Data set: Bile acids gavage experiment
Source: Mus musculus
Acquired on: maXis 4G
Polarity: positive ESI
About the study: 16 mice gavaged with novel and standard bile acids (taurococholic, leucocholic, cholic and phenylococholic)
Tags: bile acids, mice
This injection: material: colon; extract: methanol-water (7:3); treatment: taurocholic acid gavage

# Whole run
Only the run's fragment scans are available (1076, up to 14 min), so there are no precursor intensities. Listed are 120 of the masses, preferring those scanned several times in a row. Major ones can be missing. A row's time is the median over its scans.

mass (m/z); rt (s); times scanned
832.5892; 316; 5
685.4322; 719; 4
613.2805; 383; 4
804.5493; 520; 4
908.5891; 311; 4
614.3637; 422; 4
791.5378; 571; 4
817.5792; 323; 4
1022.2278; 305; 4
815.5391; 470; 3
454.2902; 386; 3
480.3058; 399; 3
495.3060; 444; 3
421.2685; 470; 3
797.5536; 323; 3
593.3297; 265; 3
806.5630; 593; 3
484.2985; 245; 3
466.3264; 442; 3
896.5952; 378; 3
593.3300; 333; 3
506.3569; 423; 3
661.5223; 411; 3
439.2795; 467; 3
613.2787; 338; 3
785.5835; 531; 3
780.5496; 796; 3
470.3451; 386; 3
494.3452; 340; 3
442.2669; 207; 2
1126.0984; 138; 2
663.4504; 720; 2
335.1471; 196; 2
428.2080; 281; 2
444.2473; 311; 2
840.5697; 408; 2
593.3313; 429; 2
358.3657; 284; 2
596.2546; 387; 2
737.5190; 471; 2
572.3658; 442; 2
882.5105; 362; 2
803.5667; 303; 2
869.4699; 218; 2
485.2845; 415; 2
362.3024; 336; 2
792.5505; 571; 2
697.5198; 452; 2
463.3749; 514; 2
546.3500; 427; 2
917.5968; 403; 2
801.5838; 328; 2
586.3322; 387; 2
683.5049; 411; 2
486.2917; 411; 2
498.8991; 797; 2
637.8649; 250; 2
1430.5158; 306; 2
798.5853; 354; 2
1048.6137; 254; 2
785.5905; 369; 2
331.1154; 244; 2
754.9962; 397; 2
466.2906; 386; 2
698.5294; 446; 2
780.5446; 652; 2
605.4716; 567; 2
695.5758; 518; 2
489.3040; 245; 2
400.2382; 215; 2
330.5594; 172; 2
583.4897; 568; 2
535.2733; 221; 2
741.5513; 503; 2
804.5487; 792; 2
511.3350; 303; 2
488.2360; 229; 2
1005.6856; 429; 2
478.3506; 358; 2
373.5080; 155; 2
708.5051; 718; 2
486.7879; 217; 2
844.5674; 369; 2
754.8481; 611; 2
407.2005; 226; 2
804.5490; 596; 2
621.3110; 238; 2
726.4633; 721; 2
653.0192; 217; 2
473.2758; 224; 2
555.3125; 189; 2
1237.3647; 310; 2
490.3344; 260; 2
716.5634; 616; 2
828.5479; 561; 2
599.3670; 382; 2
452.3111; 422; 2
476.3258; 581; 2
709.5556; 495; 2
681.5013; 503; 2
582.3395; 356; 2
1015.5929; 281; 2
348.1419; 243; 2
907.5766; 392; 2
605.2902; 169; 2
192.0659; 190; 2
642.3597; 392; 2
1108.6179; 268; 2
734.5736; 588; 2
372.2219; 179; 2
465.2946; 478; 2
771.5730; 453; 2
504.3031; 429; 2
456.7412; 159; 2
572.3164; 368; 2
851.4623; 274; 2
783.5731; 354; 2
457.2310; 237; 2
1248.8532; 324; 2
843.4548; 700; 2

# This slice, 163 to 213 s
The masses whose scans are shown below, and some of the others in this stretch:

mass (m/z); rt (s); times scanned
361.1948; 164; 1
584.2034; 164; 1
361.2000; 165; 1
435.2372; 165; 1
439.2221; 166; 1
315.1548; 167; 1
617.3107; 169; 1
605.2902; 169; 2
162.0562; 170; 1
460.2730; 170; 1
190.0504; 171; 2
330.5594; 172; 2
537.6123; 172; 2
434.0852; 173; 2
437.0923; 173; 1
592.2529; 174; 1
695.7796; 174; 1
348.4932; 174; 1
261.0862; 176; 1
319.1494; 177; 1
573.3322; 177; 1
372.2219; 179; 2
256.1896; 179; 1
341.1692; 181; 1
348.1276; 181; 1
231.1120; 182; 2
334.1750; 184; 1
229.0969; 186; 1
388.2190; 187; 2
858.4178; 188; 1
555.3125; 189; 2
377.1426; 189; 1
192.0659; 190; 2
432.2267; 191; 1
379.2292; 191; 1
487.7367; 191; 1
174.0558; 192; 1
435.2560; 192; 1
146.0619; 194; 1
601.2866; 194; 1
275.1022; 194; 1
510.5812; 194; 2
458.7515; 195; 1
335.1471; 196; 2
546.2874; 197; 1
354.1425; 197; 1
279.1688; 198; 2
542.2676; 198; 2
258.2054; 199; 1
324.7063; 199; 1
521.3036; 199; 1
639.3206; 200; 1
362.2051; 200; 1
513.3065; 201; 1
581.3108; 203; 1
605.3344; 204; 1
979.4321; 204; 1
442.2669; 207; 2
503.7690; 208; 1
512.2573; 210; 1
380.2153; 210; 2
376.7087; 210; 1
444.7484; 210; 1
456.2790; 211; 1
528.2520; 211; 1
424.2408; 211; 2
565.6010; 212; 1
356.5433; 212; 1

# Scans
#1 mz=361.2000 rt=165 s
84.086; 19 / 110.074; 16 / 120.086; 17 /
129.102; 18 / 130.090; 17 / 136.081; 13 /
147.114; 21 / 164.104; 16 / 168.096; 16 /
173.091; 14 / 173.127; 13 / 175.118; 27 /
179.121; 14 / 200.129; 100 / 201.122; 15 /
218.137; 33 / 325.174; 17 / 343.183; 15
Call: Not annotated.

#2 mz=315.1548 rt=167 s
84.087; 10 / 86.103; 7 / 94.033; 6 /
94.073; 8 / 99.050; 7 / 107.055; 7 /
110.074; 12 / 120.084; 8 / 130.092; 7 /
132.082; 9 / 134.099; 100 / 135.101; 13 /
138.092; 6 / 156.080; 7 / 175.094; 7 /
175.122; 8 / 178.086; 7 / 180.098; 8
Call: Best ion formula, uncertain: C15H19N6O2+. Much of the strong signal is not assigned to this ion.

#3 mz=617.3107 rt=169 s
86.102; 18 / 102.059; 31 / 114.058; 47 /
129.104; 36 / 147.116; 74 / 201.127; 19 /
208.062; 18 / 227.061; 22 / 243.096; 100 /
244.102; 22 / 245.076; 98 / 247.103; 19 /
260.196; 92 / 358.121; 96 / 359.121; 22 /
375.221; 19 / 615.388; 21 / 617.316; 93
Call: C26H45N6O11+; most likely C26H44N6O11 as [M+H]+. No structure assigned. Estimated probability 0.86.
Fragment ions:
617.316 precursor
359.121 C13H19N4O8+
358.121 C9H20N5O10+
245.076 C9H13N2O6+

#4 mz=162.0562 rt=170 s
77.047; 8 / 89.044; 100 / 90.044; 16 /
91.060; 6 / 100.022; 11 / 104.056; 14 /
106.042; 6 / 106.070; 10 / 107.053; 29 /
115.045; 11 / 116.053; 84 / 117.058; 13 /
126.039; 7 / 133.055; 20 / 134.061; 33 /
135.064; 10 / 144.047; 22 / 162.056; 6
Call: Best ion formula, uncertain: C6H12NO2S+. The call may need more than this one scan.

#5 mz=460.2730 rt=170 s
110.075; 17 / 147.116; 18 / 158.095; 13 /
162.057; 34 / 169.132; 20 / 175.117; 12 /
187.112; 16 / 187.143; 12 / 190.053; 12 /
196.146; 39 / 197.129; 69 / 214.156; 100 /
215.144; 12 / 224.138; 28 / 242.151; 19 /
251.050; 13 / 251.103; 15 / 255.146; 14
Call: C20H38N5O7+; most likely C20H37N5O7 as [M+H]+. No structure assigned. A better scan would help confirm this. Estimated probability 0.92.
Fragment ions:
251.103 C12H15N2O4+
242.151 C11H20N3O3+
215.144 C15H19O+
214.156 C10H20N3O2+
197.129 C10H17N2O2+
196.146 C10H18N3O+
187.112 C13H15O+

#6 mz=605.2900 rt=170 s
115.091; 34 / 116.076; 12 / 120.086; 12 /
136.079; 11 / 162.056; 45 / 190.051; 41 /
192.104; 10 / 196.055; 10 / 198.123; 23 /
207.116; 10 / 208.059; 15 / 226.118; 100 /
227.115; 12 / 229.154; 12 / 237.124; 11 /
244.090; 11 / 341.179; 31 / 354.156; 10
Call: C28H41N6O9+; most likely C28H40N6O9 as [M+H]+. No structure assigned. Estimated probability 0.90. Likely class: Polypeptides. A better scan would help confirm this.
Fragment ions:
237.124 C12H17N2O3+
227.115 C9H15N4O3+
198.123 C7H14N6O+•
192.104 C11H14NO2+
190.051 C10H8NO3+
Chance of each structure for C28H40N6O9 [M+H]+:
0.16 CC(O)C(N)C(=O)NC(Cc1ccc(O)cc1)C(=O)N1CCCC1C(=O)NC(CCC(N)=O)C(=O)N1CCCC1C(=O)O (in silico)
0.84 not listed

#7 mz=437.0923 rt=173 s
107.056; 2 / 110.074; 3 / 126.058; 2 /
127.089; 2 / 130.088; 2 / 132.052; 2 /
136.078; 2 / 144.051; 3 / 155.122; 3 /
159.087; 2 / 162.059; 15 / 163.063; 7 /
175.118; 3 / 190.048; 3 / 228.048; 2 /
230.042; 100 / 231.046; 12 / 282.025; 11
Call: Best ion formula, uncertain: C20H18N2NaO8+. Estimated probability 0.87.
Fragment ions:
282.025 C11H8NO8+ (loss of C9H10NNa)
230.042 C10H9NNaO4+

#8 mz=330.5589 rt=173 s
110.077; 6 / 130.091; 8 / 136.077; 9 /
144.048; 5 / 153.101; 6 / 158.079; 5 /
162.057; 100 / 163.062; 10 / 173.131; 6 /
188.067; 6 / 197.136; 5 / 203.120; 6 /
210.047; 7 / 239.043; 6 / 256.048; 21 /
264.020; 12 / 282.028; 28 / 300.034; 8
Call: Unassigned.

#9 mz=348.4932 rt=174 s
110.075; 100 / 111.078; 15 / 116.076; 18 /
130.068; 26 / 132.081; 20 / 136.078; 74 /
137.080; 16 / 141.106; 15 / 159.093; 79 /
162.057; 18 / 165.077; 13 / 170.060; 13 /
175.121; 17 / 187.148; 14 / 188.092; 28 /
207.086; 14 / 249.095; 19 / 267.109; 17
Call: Small ions: 132.081 C9H10N+.

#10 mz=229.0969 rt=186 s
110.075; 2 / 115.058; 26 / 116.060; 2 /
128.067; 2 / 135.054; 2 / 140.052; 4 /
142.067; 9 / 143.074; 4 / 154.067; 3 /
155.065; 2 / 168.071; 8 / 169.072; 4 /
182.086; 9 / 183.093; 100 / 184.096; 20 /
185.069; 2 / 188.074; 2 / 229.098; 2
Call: C13H13N2O2+; most likely C13H12N2O2 as [M+H]+. No structure assigned. A better scan would help confirm this. Estimated probability 0.84.
Fragment ions:
229.098 precursor
183.093 C12H11N2+ (loss of CH2O2)
Chance of each structure for C13H12N2O2 [M+H]+:
0.32 CC1=NC(C(=O)O)Cc2c1[nH]c1ccccc21
0.04 CC1=NCC(C(=O)O)c2c1[nH]c1ccccc21
0.64 not listed

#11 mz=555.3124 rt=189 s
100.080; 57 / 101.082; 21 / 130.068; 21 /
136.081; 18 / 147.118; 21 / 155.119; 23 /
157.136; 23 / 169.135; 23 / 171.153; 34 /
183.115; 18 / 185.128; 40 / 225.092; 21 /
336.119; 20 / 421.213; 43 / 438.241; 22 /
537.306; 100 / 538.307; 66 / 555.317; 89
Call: Mass differences fit H2O to 537.306. Small ions: 169.135 C9H17N2O+, 155.119 C8H15N2O+, 147.118 C11H15+.

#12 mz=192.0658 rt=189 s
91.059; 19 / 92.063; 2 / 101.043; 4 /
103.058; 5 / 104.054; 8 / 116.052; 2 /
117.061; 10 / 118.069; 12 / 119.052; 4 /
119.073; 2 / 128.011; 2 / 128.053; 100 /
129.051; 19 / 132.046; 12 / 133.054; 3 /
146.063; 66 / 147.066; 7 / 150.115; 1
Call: Best ion formula, uncertain: C10H10NO3+. A better scan would help confirm this. Much of the strong signal is not assigned to this ion.

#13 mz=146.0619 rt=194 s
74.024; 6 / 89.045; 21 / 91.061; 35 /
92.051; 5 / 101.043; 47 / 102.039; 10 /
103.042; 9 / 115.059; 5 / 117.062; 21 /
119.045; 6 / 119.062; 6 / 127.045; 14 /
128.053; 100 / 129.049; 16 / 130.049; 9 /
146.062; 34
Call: Best ion formula, uncertain: C6H12NOS+. The call may need more than this one scan. Estimated probability 0.73.
Fragment ions:
146.062 precursor
128.053 C6H10NS+ (loss of H2O)
101.043 C5H9S+ (loss of CH3NO)

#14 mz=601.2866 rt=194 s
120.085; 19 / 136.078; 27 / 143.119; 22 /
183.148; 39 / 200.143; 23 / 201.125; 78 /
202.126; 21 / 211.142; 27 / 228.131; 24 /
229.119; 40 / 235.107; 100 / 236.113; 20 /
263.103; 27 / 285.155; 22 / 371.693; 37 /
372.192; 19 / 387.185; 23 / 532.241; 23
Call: Small ions: 143.119 C7H15N2O+.

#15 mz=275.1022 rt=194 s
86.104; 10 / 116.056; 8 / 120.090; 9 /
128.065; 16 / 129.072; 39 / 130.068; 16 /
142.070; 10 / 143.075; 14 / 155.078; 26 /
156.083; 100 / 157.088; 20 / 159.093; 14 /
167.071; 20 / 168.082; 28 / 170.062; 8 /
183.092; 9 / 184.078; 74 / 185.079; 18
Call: Best ion formula, uncertain: C14H15N2O4+. A better scan would help confirm this. Much of the strong signal is not assigned to this ion.

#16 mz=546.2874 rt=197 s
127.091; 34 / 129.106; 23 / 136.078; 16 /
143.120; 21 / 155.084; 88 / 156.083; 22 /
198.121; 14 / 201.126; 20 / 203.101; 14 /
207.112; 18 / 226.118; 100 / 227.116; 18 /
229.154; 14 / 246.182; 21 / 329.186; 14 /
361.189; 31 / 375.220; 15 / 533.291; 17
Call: Best ion formula, uncertain: C30H41N3NaO5+. Another ion of the same compound would help confirm this. Estimated probability 0.57.
Fragment ions:
361.189 C21H26N2NaO2+ (loss of C9H15NO3)
229.154 C11H21N2O3+
227.116 C12H16N2NaO+
207.112 C9H16N2NaO2+
203.101 C6H16N2NaO4+
201.126 C12H18NaO+
198.121 C7H17N3NaO2+

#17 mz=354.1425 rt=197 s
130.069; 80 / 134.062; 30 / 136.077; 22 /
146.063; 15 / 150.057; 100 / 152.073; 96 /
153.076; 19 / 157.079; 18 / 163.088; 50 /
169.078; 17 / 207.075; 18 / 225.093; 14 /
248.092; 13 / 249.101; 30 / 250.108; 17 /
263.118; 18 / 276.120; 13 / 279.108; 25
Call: Best ion formula, uncertain: C19H20N3O4+. A better scan would help confirm this. Much of the strong signal is not assigned to this ion.

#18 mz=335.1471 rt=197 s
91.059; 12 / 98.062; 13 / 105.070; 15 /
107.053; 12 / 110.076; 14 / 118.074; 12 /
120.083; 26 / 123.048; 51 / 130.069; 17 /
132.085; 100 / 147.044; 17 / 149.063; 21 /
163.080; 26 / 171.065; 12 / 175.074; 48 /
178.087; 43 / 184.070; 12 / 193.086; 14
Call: Best ion formula, uncertain: C18H23O6+. A better scan would help confirm this. Much of the strong signal is not assigned to this ion.

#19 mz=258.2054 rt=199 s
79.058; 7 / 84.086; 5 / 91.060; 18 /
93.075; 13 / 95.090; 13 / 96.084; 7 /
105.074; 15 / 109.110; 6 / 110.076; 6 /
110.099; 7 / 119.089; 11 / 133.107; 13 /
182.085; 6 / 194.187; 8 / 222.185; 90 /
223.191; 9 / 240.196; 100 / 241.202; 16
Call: C14H28NO3+; most likely C14H27NO3 as [M+H]+. No structure assigned. A better scan would help confirm this. Estimated probability 0.79.
Fragment ions:
240.196 C14H26NO2+ (loss of H2O)
222.185 C14H24NO+ (loss of 2 H2O)

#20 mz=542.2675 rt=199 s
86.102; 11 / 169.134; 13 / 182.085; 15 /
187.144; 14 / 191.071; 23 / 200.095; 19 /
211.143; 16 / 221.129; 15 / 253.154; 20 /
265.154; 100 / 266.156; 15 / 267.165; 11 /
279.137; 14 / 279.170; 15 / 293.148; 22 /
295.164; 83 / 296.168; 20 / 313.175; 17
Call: C25H40N3O10+; most likely C25H39N3O10 as [M+H]+. No structure assigned. Estimated probability 0.89. Likely class: Carboxylic acids and derivatives.
Fragment ions:
313.175 C15H25N2O5+
279.170 C15H23N2O3+
279.137 C17H17N3O+•
265.154 C14H21N2O3+
253.154 C13H21N2O3+
221.129 C12H17N2O2+
200.095 C12H12N2O+•
191.071 C11H11O3+
187.144 C9H19N2O2+
182.085 C12H10N2+•
169.134 C9H17N2O+
Chance of each structure for C25H39N3O10 [M+H]+:
0.18 CC(C)CC(NC(=O)C(NCC(=O)C(O)C(O)C(O)CO)C(C)O)C(=O)NC(Cc1ccccc1)C(=O)O (in silico)
0.03 CCC(C)C(NC(=O)C(NCC(=O)C(O)C(O)C(O)CO)C(C)O)C(=O)NC(Cc1ccccc1)C(=O)O (in silico)
0.79 not listed

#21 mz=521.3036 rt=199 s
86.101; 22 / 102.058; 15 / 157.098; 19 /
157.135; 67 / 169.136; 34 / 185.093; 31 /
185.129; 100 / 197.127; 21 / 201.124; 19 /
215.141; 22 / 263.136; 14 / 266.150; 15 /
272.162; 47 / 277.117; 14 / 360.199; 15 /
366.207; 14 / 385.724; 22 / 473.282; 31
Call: Small ions: 157.135 C8H17N2O+.

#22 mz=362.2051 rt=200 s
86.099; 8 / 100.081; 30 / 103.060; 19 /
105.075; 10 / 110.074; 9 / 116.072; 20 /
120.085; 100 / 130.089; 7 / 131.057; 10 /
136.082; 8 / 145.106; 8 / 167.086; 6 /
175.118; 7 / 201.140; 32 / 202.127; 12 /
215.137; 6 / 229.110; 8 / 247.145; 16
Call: Best ion formula, uncertain: C19H28N3O4+. A better scan would help confirm this. Much of the strong signal is not assigned to this ion.

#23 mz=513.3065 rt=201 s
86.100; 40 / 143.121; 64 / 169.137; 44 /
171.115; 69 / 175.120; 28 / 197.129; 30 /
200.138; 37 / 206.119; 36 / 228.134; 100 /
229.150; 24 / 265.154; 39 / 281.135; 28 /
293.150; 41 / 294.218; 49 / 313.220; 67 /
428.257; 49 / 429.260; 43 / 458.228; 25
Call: Not annotated.

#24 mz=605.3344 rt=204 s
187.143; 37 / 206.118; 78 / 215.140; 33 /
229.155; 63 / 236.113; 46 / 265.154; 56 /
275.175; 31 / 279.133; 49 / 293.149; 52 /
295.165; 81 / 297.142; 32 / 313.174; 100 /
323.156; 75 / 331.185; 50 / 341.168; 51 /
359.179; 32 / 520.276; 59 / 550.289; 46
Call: C27H49N4O11+; most likely C27H48N4O11 as [M+H]+. No structure assigned. Estimated probability 0.87. Likely class: Carboxylic acids and derivatives.
Fragment ions:
550.289 C23H42N4O11+•
520.276 C24H42NO11+ (loss of C3H7N3)
359.179 C11H27N4O9+
341.168 C11H25N4O8+
331.185 C10H27N4O8+
297.142 C9H21N4O7+
295.165 C15H23N2O4+
293.149 C15H21N2O4+
279.133 C14H19N2O4+
275.175 C16H23N2O2+
265.154 C14H21N2O3+
236.113 C9H18NO6+
229.155 C11H21N2O3+
215.140 C10H19N2O3+
206.118 C12H16NO2+

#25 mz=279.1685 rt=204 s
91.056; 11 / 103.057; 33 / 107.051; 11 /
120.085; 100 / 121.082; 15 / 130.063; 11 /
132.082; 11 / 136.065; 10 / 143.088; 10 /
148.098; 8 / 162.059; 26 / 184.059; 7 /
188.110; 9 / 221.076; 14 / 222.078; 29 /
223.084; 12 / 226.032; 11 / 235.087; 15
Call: C15H23N2O3+; most likely C15H22N2O3 as [M+H]+. No structure assigned. Much of the strong signal is not assigned to this ion.

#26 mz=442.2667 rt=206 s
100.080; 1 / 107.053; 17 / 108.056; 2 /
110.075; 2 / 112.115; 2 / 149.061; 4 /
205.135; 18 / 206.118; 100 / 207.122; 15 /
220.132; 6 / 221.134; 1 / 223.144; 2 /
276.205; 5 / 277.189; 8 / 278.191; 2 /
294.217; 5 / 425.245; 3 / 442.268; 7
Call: C25H36N3O4+; most likely C25H35N3O4 as [M+H]+. No structure assigned. Estimated probability 0.86.
Fragment ions:
442.268 precursor
294.217 C16H28N3O2+ (loss of C9H8O2)
206.118 C12H16NO2+
205.135 C12H17N2O+
Chance of each structure for C25H35N3O4 [M+H]+:
0.11 NCCCCN(CCCNC(=O)CCc1ccc(O)cc1)C(=O)CCc1ccc(O)cc1 (in silico)
0.05 O=C(CCc1ccc(O)cc1)NCCCCNCCCNC(=O)CCc1ccc(O)cc1 (in silico)
0.84 not listed

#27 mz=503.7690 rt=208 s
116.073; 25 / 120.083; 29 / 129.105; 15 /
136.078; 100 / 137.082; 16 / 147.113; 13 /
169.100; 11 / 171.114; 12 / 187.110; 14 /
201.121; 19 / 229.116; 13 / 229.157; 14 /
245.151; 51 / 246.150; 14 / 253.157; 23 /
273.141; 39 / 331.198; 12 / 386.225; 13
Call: Small ions: 147.113 C6H15N2O2+.

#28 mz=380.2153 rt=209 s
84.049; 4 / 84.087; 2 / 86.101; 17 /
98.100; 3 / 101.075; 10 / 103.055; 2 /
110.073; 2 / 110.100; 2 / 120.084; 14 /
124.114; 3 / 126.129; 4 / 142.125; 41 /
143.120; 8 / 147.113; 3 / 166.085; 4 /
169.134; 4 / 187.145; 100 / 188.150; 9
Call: C19H30N3O5+; most likely C19H29N3O5 as [M+H]+. No structure assigned. Estimated probability 0.90. Likely class: Polypeptides.
Fragment ions:
187.145 C9H19N2O2+ (loss of C10H11NO3)
Chance of each structure for C19H29N3O5 [M+H]+:
0.12 Thr-Leu-Phe, CC(C)CC(NC(=O)C(N)C(C)O)C(=O)NC(Cc1ccccc1)C(=O)O
0.11 Thr-Ile-Phe, CCC(C)C(NC(=O)C(N)C(C)O)C(=O)NC(Cc1ccccc1)C(=O)O
0.77 not listed

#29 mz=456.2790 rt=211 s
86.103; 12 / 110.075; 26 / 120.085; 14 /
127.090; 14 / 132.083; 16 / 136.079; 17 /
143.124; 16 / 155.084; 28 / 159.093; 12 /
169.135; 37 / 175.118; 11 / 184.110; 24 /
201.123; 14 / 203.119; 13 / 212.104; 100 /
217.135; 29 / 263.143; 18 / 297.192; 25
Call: Best ion formula, uncertain: C21H38N5O6+. Estimated probability 0.71.
Fragment ions:
297.192 C14H25N4O3+ (loss of C7H13NO3)
217.135 C13H17N2O+
212.104 C9H14N3O3+
203.119 C12H15N2O+
169.135 C9H17N2O+
159.093 C10H11N2+
Chance of each structure for C21H37N5O6 [M+H]+:
0.12 CCC(C)C(NC(=O)C(NC(=O)CNC(=O)C1CCCN1C(=O)CN)C(C)CC)C(=O)O (in silico)
0.88 not listed

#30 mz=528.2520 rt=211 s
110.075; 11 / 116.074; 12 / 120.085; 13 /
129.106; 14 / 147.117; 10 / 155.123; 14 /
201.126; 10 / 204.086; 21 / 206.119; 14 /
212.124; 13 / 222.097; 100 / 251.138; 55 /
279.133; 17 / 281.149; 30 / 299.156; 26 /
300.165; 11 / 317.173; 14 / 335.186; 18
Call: Best ion formula, uncertain: C24H38N3O10+. Estimated probability 0.74.
Fragment ions:
335.186 C19H27O5+ (loss of C5H11N3O5)
317.173 C14H25N2O6+
300.165 C11H26NO8+
281.149 C14H21N2O4+
279.133 C14H19N2O4+
251.138 C13H19N2O3+
222.097 C8H16NO6+
212.124 C6H18N3O5+
206.119 C12H16NO2+
201.126 C12H15N3+•
147.117 C11H15+

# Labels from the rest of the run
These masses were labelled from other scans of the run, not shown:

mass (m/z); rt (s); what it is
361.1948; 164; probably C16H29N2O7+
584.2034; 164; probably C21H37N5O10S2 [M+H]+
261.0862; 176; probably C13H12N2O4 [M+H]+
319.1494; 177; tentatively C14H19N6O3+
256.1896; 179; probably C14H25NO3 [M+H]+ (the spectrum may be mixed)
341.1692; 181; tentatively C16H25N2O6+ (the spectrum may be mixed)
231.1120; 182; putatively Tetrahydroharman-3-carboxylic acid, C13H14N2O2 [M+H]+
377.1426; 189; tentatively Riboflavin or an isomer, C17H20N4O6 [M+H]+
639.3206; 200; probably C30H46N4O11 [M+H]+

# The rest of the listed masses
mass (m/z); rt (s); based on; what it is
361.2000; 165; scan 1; unlabelled
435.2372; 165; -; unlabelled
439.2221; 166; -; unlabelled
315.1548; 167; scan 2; tentatively C15H19N6O2+ (the spectrum may be mixed)
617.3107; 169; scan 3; probably C26H44N6O11 [M+H]+
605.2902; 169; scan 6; probably C28H40N6O9 [M+H]+
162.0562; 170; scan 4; tentatively C6H12NO2S+
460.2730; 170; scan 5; probably C20H37N5O7 [M+H]+
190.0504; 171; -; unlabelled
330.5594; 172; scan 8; unlabelled
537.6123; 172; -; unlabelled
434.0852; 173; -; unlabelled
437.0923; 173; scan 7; tentatively C20H18N2NaO8+
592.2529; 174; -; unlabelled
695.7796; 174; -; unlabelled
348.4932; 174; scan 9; unlabelled
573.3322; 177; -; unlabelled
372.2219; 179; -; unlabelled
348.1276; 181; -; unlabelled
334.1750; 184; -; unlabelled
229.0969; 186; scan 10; probably C13H12N2O2 [M+H]+
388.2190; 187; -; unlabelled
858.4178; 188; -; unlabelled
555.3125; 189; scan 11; unlabelled
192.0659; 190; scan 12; tentatively C10H10NO3+ (the spectrum may be mixed)
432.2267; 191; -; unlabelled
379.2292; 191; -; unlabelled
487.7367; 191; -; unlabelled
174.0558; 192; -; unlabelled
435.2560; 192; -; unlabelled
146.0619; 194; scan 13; tentatively C6H12NOS+
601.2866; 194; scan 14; unlabelled
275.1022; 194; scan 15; tentatively C14H15N2O4+ (the spectrum may be mixed)
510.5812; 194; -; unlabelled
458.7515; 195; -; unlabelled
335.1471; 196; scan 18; tentatively C18H23O6+ (the spectrum may be mixed)
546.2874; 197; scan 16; tentatively C30H41N3NaO5+
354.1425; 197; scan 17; tentatively C19H20N3O4+ (the spectrum may be mixed)
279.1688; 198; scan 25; probably C15H22N2O3 [M+H]+ (the spectrum may be mixed)
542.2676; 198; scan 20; probably C25H39N3O10 [M+H]+
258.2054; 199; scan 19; probably C14H27NO3 [M+H]+
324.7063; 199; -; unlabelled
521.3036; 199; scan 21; unlabelled
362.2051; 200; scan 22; tentatively C19H28N3O4+ (the spectrum may be mixed)
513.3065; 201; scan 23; unlabelled
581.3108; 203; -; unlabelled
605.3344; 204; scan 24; probably C27H48N4O11 [M+H]+
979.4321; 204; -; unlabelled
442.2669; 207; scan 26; probably C25H35N3O4 [M+H]+
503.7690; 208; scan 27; unlabelled
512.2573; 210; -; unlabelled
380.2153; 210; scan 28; probably C19H29N3O5 [M+H]+
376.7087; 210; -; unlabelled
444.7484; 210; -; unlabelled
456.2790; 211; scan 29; tentatively C21H38N5O6+
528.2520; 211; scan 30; tentatively C24H38N3O10+
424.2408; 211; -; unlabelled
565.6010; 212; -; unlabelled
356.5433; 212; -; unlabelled